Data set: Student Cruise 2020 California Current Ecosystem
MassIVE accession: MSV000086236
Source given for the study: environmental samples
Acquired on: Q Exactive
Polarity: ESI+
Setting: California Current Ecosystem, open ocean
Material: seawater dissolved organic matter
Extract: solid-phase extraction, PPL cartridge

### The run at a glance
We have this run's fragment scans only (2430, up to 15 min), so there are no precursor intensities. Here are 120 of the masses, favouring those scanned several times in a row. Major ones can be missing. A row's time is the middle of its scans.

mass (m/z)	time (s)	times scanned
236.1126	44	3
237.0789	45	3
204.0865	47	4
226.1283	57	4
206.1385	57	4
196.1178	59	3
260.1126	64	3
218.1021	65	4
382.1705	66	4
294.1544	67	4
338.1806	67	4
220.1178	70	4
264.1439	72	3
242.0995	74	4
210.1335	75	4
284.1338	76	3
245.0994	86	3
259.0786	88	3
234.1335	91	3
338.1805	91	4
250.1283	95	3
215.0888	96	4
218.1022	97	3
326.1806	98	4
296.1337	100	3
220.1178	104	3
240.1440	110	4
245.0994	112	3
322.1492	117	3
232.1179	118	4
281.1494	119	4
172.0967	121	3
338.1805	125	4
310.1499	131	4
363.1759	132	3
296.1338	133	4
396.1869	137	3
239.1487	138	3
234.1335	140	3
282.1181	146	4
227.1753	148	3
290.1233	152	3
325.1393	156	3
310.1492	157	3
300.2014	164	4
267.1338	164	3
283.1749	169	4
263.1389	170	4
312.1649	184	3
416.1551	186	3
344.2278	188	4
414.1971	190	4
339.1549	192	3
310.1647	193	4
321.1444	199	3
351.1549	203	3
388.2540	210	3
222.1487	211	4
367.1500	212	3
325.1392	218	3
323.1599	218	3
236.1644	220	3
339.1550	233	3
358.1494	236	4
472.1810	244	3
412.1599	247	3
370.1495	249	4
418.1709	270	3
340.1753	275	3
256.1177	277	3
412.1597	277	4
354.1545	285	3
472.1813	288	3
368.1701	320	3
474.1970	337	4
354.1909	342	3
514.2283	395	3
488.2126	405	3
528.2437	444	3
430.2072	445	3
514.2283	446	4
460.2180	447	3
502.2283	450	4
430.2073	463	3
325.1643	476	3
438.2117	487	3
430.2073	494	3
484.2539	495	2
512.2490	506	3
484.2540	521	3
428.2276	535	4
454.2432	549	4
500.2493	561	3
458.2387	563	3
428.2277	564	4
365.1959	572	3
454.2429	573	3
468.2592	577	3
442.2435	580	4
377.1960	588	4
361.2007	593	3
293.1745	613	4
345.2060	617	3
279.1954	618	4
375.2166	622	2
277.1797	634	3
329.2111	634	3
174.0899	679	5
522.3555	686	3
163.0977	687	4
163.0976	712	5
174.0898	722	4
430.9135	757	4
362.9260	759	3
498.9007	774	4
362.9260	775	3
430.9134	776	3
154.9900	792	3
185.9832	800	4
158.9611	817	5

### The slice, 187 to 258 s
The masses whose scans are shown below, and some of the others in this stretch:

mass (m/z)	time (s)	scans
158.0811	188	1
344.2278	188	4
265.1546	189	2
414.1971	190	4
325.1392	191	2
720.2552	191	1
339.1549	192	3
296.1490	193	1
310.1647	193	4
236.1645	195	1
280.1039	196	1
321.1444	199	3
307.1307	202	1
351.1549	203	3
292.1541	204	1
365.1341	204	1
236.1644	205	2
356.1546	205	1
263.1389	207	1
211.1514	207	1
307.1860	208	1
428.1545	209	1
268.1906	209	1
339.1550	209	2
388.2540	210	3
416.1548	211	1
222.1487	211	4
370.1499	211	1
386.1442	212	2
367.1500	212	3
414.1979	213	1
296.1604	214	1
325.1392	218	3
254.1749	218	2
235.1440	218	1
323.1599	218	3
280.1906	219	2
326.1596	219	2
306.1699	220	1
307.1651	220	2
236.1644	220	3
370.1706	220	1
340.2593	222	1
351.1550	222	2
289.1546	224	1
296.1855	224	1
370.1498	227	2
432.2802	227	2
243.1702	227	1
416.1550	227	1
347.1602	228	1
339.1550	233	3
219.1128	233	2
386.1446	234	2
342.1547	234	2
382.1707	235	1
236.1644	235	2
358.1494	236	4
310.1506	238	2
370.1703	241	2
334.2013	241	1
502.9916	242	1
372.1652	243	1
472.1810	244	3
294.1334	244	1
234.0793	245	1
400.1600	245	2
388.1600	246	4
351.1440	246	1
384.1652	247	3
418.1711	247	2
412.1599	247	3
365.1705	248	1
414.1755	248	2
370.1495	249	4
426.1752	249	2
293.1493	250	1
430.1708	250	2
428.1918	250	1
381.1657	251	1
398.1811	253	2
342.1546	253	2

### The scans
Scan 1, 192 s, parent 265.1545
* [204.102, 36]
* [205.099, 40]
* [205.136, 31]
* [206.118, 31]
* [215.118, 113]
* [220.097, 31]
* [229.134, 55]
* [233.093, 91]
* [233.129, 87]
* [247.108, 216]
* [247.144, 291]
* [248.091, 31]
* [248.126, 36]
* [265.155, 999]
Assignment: Likely formula C14H20N2O3 ([M+H]+, ion C14H21N2O3+). This scan alone may not settle the call. (p = 0.88).
Peak assignments:
m/z 204.102 C12H14NO2+ loss of C2H7NO
m/z 206.118 C12H16NO2+ loss of C2H5NO
m/z 215.118 C13H15N2O+
m/z 220.097 C12H14NO3+ loss of C2H7N
m/z 229.134 C14H17N2O+ loss of 2 H2O
m/z 233.129 C13H17N2O2+ loss of CH4O
m/z 247.144 C14H19N2O2+ loss of H2O
m/z 265.155 C14H21N2O3+ (precursor)

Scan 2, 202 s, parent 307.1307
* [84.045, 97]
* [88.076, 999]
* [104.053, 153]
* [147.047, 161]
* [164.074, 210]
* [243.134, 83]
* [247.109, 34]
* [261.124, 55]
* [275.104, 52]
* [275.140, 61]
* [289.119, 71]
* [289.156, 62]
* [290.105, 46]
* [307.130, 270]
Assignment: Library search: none. No formula scored well. Small ions: 88.076 C4H10NO+, 84.045 C4H6NO+.

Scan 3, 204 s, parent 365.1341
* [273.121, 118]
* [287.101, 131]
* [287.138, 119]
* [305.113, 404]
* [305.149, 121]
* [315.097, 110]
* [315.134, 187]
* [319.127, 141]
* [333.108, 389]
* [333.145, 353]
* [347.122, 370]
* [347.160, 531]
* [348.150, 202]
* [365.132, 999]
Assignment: Tentative composition C17H21N2O7+. The call may need more than this one scan.

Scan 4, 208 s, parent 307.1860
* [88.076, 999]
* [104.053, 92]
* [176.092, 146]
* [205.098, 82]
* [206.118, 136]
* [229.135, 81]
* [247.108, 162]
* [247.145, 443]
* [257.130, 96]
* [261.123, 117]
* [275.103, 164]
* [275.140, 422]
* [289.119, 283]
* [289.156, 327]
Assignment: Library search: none. No formula scored well. Small ions: 88.076 C4H10NO+.

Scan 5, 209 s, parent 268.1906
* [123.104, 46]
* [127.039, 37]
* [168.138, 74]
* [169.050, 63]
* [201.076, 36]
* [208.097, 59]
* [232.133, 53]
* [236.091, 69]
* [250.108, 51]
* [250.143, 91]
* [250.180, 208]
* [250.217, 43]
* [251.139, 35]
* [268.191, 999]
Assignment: The ion is C15H26NO3+.

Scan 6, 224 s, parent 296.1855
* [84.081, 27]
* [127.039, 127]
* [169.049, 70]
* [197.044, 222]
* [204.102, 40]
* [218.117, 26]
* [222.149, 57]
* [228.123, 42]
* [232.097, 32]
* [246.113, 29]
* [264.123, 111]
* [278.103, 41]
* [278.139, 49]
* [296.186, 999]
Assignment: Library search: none. No formula scored well. Neutral losses: C5H8 to 228.123. Small ions: 127.039 C6H7O3+, 84.081 C5H10N+.

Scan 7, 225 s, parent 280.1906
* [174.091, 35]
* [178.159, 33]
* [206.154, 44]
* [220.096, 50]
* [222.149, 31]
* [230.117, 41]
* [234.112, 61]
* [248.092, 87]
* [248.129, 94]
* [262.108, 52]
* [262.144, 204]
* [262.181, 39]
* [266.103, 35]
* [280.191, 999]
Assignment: Tentative composition C16H26NO3+.

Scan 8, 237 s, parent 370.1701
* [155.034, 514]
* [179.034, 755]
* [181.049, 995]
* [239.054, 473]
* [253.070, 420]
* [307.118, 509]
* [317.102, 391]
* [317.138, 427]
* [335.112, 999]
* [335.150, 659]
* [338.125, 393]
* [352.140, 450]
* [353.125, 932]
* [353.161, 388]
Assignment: Tentative composition C14H28NO10+. This scan alone may not settle the call. Some main peaks are unassigned, so the spectrum may be mixed.

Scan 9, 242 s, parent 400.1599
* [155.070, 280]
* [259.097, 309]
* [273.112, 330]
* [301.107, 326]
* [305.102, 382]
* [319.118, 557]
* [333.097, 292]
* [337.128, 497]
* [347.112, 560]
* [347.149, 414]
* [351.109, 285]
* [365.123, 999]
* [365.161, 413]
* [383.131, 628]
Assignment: Likely formula C18H22O9 ([M+NH4]+, ion C18H26NO9+). (p = 0.99).
Peak assignments:
m/z 155.070 C8H11O3+
m/z 259.097 C15H15O4+
m/z 273.112 C16H17O4+
m/z 301.107 C17H17O5+
m/z 305.102 C16H17O6+
m/z 319.118 C17H19O6+
m/z 333.097 C17H17O7+
m/z 337.128 C17H21O7+ loss of CH5NO2
m/z 347.112 C18H19O7+ loss of 2 H2O + NH3
m/z 351.109 C17H19O8+
m/z 365.123 C18H21O8+ loss of H2O + NH3

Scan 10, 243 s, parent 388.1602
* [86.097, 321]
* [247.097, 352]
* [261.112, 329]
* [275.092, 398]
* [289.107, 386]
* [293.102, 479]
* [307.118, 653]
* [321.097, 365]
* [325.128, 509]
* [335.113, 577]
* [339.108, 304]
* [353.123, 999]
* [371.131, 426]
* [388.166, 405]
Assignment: The ion is C17H26NO9+. (p = 1.00). Likely class: Prenol lipids.
Peak assignments:
m/z 247.097 C14H15O4+
m/z 261.112 C15H17O4+
m/z 275.092 C15H15O5+
m/z 289.107 C16H17O5+
m/z 293.102 C15H17O6+
m/z 307.118 C16H19O6+
m/z 321.097 C16H17O7+
m/z 325.128 C16H21O7+ loss of CH5NO2
m/z 335.113 C17H19O7+ loss of 2 H2O + NH3
m/z 339.108 C16H19O8+
m/z 353.123 C17H21O8+ loss of H2O + NH3
m/z 388.166 C17H26NO9+ (precursor)

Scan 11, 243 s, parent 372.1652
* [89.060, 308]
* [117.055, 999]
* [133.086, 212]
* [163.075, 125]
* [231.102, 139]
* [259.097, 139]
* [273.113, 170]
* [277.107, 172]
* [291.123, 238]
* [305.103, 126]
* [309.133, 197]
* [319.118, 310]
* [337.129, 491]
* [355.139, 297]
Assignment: The ion is C17H26NO8+. (p = 0.95).
Peak assignments:
m/z 89.060 C4H9O2+
m/z 117.055 C5H9O3+
m/z 133.086 C6H13O3+
m/z 163.075 C10H11O2+
m/z 231.102 C14H15O3+
m/z 259.097 C15H15O4+
m/z 273.113 C16H17O4+
m/z 277.107 C15H17O5+
m/z 291.123 C16H19O5+
m/z 305.103 C16H17O6+
m/z 309.133 C16H21O6+ loss of CH5NO2
m/z 319.118 C17H19O6+ loss of 2 H2O + NH3
m/z 337.129 C17H21O7+ loss of H2O + NH3
m/z 355.139 C17H23O8+ loss of NH3

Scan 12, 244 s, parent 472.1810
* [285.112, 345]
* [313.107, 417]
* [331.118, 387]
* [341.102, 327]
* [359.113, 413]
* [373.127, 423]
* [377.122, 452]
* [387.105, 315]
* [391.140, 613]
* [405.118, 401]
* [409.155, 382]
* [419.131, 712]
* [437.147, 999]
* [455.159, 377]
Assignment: The ion is C21H30NO11+. (p = 1.00).
Peak assignments:
m/z 313.107 C18H17O5+
m/z 331.118 C18H19O6+
m/z 341.102 C19H17O6+
m/z 359.113 C19H19O7+
m/z 391.140 C20H23O8+
m/z 405.118 C20H21O9+
m/z 437.147 C21H25O10+ loss of H2O + NH3

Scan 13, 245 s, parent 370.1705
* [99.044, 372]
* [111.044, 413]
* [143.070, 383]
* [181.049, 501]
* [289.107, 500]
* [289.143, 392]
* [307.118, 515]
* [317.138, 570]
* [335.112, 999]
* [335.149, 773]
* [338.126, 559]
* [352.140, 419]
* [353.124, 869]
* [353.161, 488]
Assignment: Tentative composition C14H28NO10+. This scan alone may not settle the call. Some main peaks are unassigned, so the spectrum may be mixed.

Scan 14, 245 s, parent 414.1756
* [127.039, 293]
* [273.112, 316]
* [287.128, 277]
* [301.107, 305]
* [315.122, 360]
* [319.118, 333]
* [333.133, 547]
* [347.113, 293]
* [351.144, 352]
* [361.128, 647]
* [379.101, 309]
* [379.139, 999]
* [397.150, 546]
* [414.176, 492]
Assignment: Likely formula C19H24O9 ([M+NH4]+, ion C19H28NO9+). (p = 0.93).
Peak assignments:
m/z 127.039 C6H7O3+
m/z 273.112 C16H17O4+
m/z 287.128 C17H19O4+
m/z 301.107 C17H17O5+
m/z 315.122 C18H19O5+
m/z 319.118 C17H19O6+
m/z 333.133 C18H21O6+
m/z 347.113 C18H19O7+
m/z 351.144 C18H23O7+ loss of CH5NO2
m/z 361.128 C19H21O7+ loss of 2 H2O + NH3
m/z 379.139 C19H23O8+ loss of H2O + NH3
m/z 397.150 C19H25O9+ loss of NH3
m/z 414.176 C19H28NO9+ (precursor)

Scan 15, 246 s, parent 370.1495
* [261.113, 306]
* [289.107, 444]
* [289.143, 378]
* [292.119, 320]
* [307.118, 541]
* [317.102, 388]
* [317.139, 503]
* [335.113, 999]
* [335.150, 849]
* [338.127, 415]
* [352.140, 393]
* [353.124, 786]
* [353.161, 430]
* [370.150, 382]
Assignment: The ion is C17H24NO8+. (p = 0.99).
Peak assignments:
m/z 261.113 C15H17O4+ loss of C2H7NO4
m/z 289.107 C16H17O5+
m/z 292.119 C15H18NO5+ loss of C2H6O3
m/z 307.118 C16H19O6+ loss of CH5NO2
m/z 317.102 C17H17O6+ loss of 2 H2O + NH3
m/z 335.113 C17H19O7+ loss of H2O + NH3
m/z 352.140 C17H22NO7+ loss of H2O
m/z 353.124 C17H21O8+ loss of NH3
m/z 370.150 C17H24NO8+ (precursor)

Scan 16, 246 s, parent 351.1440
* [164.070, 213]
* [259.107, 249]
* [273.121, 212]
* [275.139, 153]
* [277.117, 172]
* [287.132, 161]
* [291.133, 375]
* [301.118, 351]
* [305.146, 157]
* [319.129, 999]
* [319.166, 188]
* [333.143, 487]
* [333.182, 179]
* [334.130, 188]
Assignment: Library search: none. No formula scored well.

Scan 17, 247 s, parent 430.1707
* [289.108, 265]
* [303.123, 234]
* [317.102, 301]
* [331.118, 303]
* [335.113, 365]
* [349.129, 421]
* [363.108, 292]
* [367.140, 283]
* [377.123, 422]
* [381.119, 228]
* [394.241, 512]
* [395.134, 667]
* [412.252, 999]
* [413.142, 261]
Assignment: Likely formula C19H24O10 ([M+NH4]+, ion C19H28NO10+). (p = 0.96).
Peak assignments:
m/z 289.108 C16H17O5+
m/z 303.123 C17H19O5+
m/z 317.102 C17H17O6+
m/z 331.118 C18H19O6+
m/z 335.113 C17H19O7+
m/z 349.129 C18H21O7+
m/z 363.108 C18H19O8+
m/z 367.140 C18H23O8+ loss of CH5NO2
m/z 377.123 C19H21O8+ loss of 2 H2O + NH3
m/z 381.119 C18H21O9+
m/z 395.134 C19H23O9+ loss of H2O + NH3

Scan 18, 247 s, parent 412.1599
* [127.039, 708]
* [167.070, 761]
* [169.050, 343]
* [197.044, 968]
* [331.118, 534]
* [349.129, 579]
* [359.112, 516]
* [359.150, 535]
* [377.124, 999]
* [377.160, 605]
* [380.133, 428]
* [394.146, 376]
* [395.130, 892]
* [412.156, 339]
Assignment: The ion is C19H26NO9+. (p = 0.98).
Peak assignments:
m/z 127.039 C6H7O3+
m/z 167.070 C9H11O3+
m/z 169.050 C8H9O4+
m/z 197.044 C9H9O5+
m/z 331.118 C18H19O6+
m/z 349.129 C18H21O7+ loss of CH5NO2
m/z 377.124 C19H21O8+ loss of H2O + NH3

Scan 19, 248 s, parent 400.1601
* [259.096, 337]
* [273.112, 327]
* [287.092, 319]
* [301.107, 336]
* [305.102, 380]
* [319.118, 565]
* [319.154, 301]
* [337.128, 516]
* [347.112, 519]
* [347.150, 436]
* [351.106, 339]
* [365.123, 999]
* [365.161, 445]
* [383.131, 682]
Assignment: Likely formula C18H22O9 ([M+NH4]+, ion C18H26NO9+). (p = 0.96).
Peak assignments:
m/z 273.112 C16H17O4+
m/z 287.092 C16H15O5+
m/z 301.107 C17H17O5+
m/z 305.102 C16H17O6+
m/z 319.118 C17H19O6+
m/z 337.128 C17H21O7+ loss of CH5NO2
m/z 347.112 C18H19O7+ loss of 2 H2O + NH3
m/z 365.123 C18H21O8+ loss of H2O + NH3

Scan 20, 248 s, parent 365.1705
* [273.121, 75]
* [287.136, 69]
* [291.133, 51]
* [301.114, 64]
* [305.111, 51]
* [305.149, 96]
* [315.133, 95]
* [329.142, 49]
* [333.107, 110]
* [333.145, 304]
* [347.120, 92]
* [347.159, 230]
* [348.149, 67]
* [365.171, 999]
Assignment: The ion is C18H25N2O6+. This scan alone may not settle the call.

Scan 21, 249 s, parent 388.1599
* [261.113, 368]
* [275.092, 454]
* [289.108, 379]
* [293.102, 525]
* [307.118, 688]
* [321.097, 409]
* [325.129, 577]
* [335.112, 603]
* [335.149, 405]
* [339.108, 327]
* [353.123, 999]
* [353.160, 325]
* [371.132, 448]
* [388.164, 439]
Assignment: Likely formula C17H22O9 ([M+NH4]+, ion C17H26NO9+). (p = 0.96). Likely class: Prenol lipids.
Peak assignments:
m/z 261.113 C15H17O4+
m/z 275.092 C15H15O5+
m/z 289.108 C16H17O5+
m/z 293.102 C15H17O6+
m/z 307.118 C16H19O6+
m/z 321.097 C16H17O7+
m/z 325.129 C16H21O7+ loss of CH5NO2
m/z 335.112 C17H19O7+ loss of 2 H2O + NH3
m/z 339.108 C16H19O8+
m/z 353.123 C17H21O8+ loss of H2O + NH3
m/z 388.164 C17H26NO9+ (precursor)

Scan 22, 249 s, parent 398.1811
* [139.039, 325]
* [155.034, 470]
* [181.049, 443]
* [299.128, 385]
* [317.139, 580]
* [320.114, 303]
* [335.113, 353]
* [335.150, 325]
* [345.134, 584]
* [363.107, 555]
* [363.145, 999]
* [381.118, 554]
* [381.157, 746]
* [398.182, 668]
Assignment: The ion is C19H28NO8+. (p = 1.00).
Peak assignments:
m/z 139.039 C7H7O3+
m/z 155.034 C7H7O4+
m/z 181.049 C9H9O4+
m/z 299.128 C18H19O4+
m/z 317.139 C18H21O5+
m/z 320.114 C16H18NO6+
m/z 335.113 C17H19O7+
m/z 335.150 C18H23O6+ loss of CH5NO2
m/z 345.134 C19H21O6+ loss of 2 H2O + NH3
m/z 363.145 C19H23O7+ loss of H2O + NH3
m/z 381.157 C19H25O8+ loss of NH3
m/z 398.182 C19H28NO8+ (precursor)

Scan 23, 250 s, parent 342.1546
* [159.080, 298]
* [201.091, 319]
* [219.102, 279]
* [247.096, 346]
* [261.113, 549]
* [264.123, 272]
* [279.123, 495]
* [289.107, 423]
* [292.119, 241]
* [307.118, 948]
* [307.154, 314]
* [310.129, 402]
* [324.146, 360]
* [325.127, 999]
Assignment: The ion is C16H24NO7+. (p = 1.00).
Peak assignments:
m/z 159.080 C11H11O+ loss of C5H13NO6
m/z 201.091 C13H13O2+
m/z 219.102 C13H15O3+ loss of C3H9NO4
m/z 261.113 C15H17O4+
m/z 279.123 C15H19O5+ loss of CH5NO2
m/z 289.107 C16H17O5+ loss of 2 H2O + NH3
m/z 292.119 C15H18NO5+
m/z 307.118 C16H19O6+ loss of H2O + NH3
m/z 310.129 C15H20NO6+ loss of CH4O
m/z 324.146 C16H22NO6+ loss of H2O

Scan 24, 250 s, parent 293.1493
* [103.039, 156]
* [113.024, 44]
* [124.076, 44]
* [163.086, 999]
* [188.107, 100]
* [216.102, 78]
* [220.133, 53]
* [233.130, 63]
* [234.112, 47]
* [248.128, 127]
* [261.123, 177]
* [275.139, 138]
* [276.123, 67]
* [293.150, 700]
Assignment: Likely formula C15H20N2O4 ([M+H]+, ion C15H21N2O4+). (p = 0.85).
Peak assignments:
m/z 103.039 C4H7O3+ loss of C11H14N2O
m/z 113.024 C5H5O3+ loss of C10H16N2O
m/z 124.076 C7H10NO+ loss of C8H11NO3
m/z 163.086 C9H11N2O+ loss of C6H10O3
m/z 188.107 C12H14NO+ loss of C3H7NO3
m/z 216.102 C13H14NO2+ loss of C2H7NO2
m/z 220.133 C13H18NO2+ loss of C2H3NO2
m/z 234.112 C13H16NO3+ loss of C2H5NO
m/z 248.128 C14H18NO3+ loss of CH3NO
m/z 261.123 C14H17N2O3+ loss of CH4O
m/z 293.150 C15H21N2O4+ (precursor)
Structure candidates for C15H20N2O4 [M+H]+, most likely first:
0.16 Epiderstatin, CC1CC(C)C(O)=NC1=CC(=O)CC1CC(=O)N=C(O)C1
0.05 CC1(C)CC(=O)C(C(=N)CC2CC(=O)NC(=O)C2)=C(O)C1
0.79 not listed

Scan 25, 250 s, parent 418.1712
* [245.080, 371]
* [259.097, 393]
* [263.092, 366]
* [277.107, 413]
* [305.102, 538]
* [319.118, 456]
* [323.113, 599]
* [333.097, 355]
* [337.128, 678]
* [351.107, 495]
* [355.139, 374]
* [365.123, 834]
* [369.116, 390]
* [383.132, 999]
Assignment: Likely formula C18H24O10 ([M+NH4]+, ion C18H28NO10+). (p = 0.93).
Peak assignments:
m/z 259.097 C15H15O4+
m/z 277.107 C15H17O5+
m/z 305.102 C16H17O6+
m/z 319.118 C17H19O6+
m/z 323.113 C16H19O7+
m/z 333.097 C17H17O7+
m/z 337.128 C17H21O7+
m/z 351.107 C17H19O8+
m/z 355.139 C17H23O8+ loss of CH5NO2
m/z 365.123 C18H21O8+ loss of 2 H2O + NH3

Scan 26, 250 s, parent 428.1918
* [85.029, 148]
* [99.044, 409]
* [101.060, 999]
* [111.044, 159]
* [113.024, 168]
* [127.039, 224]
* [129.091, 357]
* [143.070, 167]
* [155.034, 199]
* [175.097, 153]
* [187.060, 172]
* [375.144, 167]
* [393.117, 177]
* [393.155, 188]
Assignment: Likely formula C20H26O9 ([M+NH4]+, ion C20H30NO9+). (p = 0.84).
Peak assignments:
m/z 85.029 C4H5O2+
m/z 99.044 C5H7O2+
m/z 101.060 C5H9O2+
m/z 111.044 C6H7O2+
m/z 113.024 C5H5O3+
m/z 127.039 C6H7O3+
m/z 129.091 C7H13O2+
m/z 143.070 C7H11O3+
m/z 155.034 C7H7O4+
m/z 175.097 C8H15O4+
m/z 187.060 C8H11O5+
m/z 375.144 C20H23O7+ loss of 2 H2O + NH3
m/z 393.155 C20H25O8+ loss of H2O + NH3

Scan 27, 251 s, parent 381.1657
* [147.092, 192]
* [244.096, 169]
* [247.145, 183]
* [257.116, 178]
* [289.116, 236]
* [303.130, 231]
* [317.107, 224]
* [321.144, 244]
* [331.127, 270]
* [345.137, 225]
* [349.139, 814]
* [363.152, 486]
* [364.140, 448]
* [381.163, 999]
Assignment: Tentative composition C18H25N2O7+.

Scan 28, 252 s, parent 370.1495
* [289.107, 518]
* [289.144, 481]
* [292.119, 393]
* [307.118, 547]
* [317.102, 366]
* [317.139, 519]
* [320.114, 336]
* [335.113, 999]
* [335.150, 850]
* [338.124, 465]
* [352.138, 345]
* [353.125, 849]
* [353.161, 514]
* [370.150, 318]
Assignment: The ion is C17H24NO8+. (p = 0.99).
Peak assignments:
m/z 289.107 C16H17O5+
m/z 292.119 C15H18NO5+ loss of C2H6O3
m/z 307.118 C16H19O6+ loss of CH5NO2
m/z 317.102 C17H17O6+ loss of 2 H2O + NH3
m/z 320.114 C16H18NO6+
m/z 335.113 C17H19O7+ loss of H2O + NH3
m/z 338.124 C16H20NO7+ loss of CH4O
m/z 353.125 C17H21O8+ loss of NH3
m/z 370.150 C17H24NO8+ (precursor)

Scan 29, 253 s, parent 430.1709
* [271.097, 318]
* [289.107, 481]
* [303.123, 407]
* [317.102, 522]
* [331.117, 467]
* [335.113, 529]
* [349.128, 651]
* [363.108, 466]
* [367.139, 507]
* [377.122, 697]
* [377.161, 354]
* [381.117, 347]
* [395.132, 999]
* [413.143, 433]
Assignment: Likely formula C19H24O10 ([M+NH4]+, ion C19H28NO10+). (p = 0.98).
Peak assignments:
m/z 271.097 C16H15O4+
m/z 289.107 C16H17O5+
m/z 303.123 C17H19O5+
m/z 317.102 C17H17O6+
m/z 331.117 C18H19O6+
m/z 335.113 C17H19O7+
m/z 349.128 C18H21O7+
m/z 363.108 C18H19O8+
m/z 367.139 C18H23O8+ loss of CH5NO2

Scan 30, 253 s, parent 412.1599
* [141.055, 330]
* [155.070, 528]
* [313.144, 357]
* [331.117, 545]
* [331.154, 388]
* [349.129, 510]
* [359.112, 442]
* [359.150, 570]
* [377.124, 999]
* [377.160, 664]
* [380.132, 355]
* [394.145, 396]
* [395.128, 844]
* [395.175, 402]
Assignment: The ion is C19H26NO9+. (p = 0.94).
Peak assignments:
m/z 141.055 C7H9O3+
m/z 155.070 C8H11O3+
m/z 331.117 C18H19O6+
m/z 349.129 C18H21O7+ loss of CH5NO2
m/z 377.124 C19H21O8+ loss of H2O + NH3

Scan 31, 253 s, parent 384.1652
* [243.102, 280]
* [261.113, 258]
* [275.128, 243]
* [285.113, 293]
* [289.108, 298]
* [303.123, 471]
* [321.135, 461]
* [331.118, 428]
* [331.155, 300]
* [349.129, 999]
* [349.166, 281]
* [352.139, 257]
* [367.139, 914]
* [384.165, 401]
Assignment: The ion is C18H26NO8+. (p = 1.00).
Peak assignments:
m/z 243.102 C15H15O3+
m/z 261.113 C15H17O4+ loss of C3H9NO4
m/z 275.128 C16H19O4+ loss of C2H7NO4
m/z 285.113 C17H17O4+
m/z 289.108 C16H17O5+
m/z 303.123 C17H19O5+
m/z 321.135 C17H21O6+ loss of CH5NO2
m/z 331.118 C18H19O6+ loss of 2 H2O + NH3
m/z 349.129 C18H21O7+ loss of H2O + NH3
m/z 352.139 C17H22NO7+ loss of CH4O
m/z 367.139 C18H23O8+ loss of NH3
m/z 384.165 C18H26NO8+ (precursor)

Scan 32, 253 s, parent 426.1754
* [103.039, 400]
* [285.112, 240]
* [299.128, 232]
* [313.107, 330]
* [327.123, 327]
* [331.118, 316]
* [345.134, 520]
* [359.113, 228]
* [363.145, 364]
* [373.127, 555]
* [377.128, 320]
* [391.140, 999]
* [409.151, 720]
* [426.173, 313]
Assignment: Likely formula C20H24O9 ([M+NH4]+, ion C20H28NO9+). (p = 0.92).
Peak assignments:
m/z 103.039 C4H7O3+
m/z 285.112 C17H17O4+
m/z 299.128 C18H19O4+
m/z 313.107 C18H17O5+
m/z 327.123 C19H19O5+
m/z 331.118 C18H19O6+
m/z 345.134 C19H21O6+
m/z 359.113 C19H19O7+
m/z 363.145 C19H23O7+ loss of CH5NO2
m/z 391.140 C20H23O8+ loss of H2O + NH3
m/z 409.151 C20H25O9+ loss of NH3
m/z 426.173 C20H28NO9+ (precursor)

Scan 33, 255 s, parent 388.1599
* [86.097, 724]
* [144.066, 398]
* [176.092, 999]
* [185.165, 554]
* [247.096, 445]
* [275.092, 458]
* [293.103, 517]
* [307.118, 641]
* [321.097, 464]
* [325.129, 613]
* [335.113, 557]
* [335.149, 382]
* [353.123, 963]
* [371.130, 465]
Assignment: The ion is C17H26NO9+. (p = 1.00).
Peak assignments:
m/z 176.092 C7H14NO4+
m/z 247.096 C14H15O4+
m/z 275.092 C15H15O5+
m/z 293.103 C15H17O6+
m/z 307.118 C16H19O6+
m/z 321.097 C16H17O7+
m/z 325.129 C16H21O7+ loss of CH5NO2
m/z 335.113 C17H19O7+ loss of 2 H2O + NH3
m/z 353.123 C17H21O8+ loss of H2O + NH3

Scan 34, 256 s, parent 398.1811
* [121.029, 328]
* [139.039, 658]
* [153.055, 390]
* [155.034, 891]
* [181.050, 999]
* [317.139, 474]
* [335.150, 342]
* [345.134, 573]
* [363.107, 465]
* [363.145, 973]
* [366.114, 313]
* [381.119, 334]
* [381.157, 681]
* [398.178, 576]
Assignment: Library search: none. Tentative formulas, best first: C19H28NO8+ 0.89. If right, neutral C19H24O8, [M+NH4]+. Under C19H28NO8+: assigned ions: 381.157 C19H25O8+, 363.145 C19H23O7+, 345.134 C19H21O6+, 335.150 C18H23O6+, 317.139 C18H21O5+, 181.050 C9H9O4+, 155.034 C7H7O4+, 153.055 C8H9O3+, 139.039 C7H7O3+, 121.029 C7H5O2+. Neutral losses: NH3 to 381.157, H2O + NH3 to 363.145.

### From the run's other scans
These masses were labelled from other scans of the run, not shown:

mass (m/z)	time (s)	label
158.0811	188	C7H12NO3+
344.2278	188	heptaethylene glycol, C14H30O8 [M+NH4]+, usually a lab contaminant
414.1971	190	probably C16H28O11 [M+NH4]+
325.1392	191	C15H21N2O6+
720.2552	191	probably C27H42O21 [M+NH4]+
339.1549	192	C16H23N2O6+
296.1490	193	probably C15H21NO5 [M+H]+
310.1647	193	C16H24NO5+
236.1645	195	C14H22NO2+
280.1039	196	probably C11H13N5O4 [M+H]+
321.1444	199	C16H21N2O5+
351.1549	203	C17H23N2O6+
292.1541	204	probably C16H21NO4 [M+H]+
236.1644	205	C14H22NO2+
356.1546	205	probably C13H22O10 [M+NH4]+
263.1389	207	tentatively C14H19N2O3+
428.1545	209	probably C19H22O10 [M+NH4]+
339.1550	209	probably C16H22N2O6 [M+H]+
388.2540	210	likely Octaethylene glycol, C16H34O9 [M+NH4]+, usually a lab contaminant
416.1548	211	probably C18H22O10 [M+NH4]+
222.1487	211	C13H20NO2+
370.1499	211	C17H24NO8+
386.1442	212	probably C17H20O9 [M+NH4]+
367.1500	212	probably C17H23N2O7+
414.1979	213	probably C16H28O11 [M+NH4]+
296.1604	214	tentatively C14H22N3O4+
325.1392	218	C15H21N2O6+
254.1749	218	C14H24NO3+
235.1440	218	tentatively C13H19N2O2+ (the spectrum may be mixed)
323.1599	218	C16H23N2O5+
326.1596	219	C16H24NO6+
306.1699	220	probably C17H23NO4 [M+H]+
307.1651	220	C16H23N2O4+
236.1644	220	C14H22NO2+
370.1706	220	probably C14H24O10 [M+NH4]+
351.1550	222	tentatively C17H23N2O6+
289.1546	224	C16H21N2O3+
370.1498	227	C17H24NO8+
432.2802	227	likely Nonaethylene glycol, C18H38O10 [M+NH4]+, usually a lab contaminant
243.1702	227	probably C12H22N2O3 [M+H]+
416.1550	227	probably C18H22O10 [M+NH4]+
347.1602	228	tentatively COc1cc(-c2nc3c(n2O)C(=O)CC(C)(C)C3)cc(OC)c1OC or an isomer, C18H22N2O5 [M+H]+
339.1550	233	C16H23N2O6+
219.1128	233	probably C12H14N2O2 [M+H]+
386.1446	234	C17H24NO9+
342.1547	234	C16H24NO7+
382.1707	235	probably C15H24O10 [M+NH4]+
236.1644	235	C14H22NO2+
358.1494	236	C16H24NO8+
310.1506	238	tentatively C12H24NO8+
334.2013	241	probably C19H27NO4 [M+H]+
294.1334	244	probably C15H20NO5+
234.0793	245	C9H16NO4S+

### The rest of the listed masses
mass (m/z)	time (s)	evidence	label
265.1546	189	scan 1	probably C14H20N2O3 [M+H]+
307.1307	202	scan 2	unassigned
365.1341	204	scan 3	tentatively C17H21N2O7+
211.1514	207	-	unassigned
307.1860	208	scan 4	unassigned
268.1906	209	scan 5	probably C15H26NO3+
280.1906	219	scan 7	tentatively C16H26NO3+
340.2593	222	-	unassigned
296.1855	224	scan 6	unassigned
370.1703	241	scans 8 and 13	tentatively C14H28NO10+ (the spectrum may be mixed)
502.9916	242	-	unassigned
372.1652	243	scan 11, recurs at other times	C17H26NO8+ (perhaps background, or a peak's tail)
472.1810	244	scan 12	C21H30NO11+
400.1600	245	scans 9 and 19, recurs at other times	probably C18H22O9 [M+NH4]+ (perhaps background, or a peak's tail)
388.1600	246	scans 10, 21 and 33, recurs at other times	probably C17H22O9 [M+NH4]+ (perhaps background, or a peak's tail)
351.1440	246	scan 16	unassigned
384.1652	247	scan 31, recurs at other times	C18H26NO8+ (perhaps background, or a peak's tail)
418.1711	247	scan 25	probably C18H24O10 [M+NH4]+
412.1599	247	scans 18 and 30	C19H26NO9+
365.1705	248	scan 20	probably C18H25N2O6+
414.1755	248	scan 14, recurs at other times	probably C19H24O9 [M+NH4]+ (perhaps background, or a peak's tail)
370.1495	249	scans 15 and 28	C17H24NO8+
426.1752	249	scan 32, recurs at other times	probably C20H24O9 [M+NH4]+ (perhaps background, or a peak's tail)
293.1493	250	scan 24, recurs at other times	probably C15H20N2O4 [M+H]+ (perhaps background, or a peak's tail)
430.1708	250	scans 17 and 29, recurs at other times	probably C19H24O10 [M+NH4]+ (perhaps background, or a peak's tail)
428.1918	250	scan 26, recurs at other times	probably C20H26O9 [M+NH4]+ (perhaps background, or a peak's tail)
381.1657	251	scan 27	tentatively C18H25N2O7+
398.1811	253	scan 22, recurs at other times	C19H28NO8+ (perhaps background, or a peak's tail)
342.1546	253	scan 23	C16H24NO7+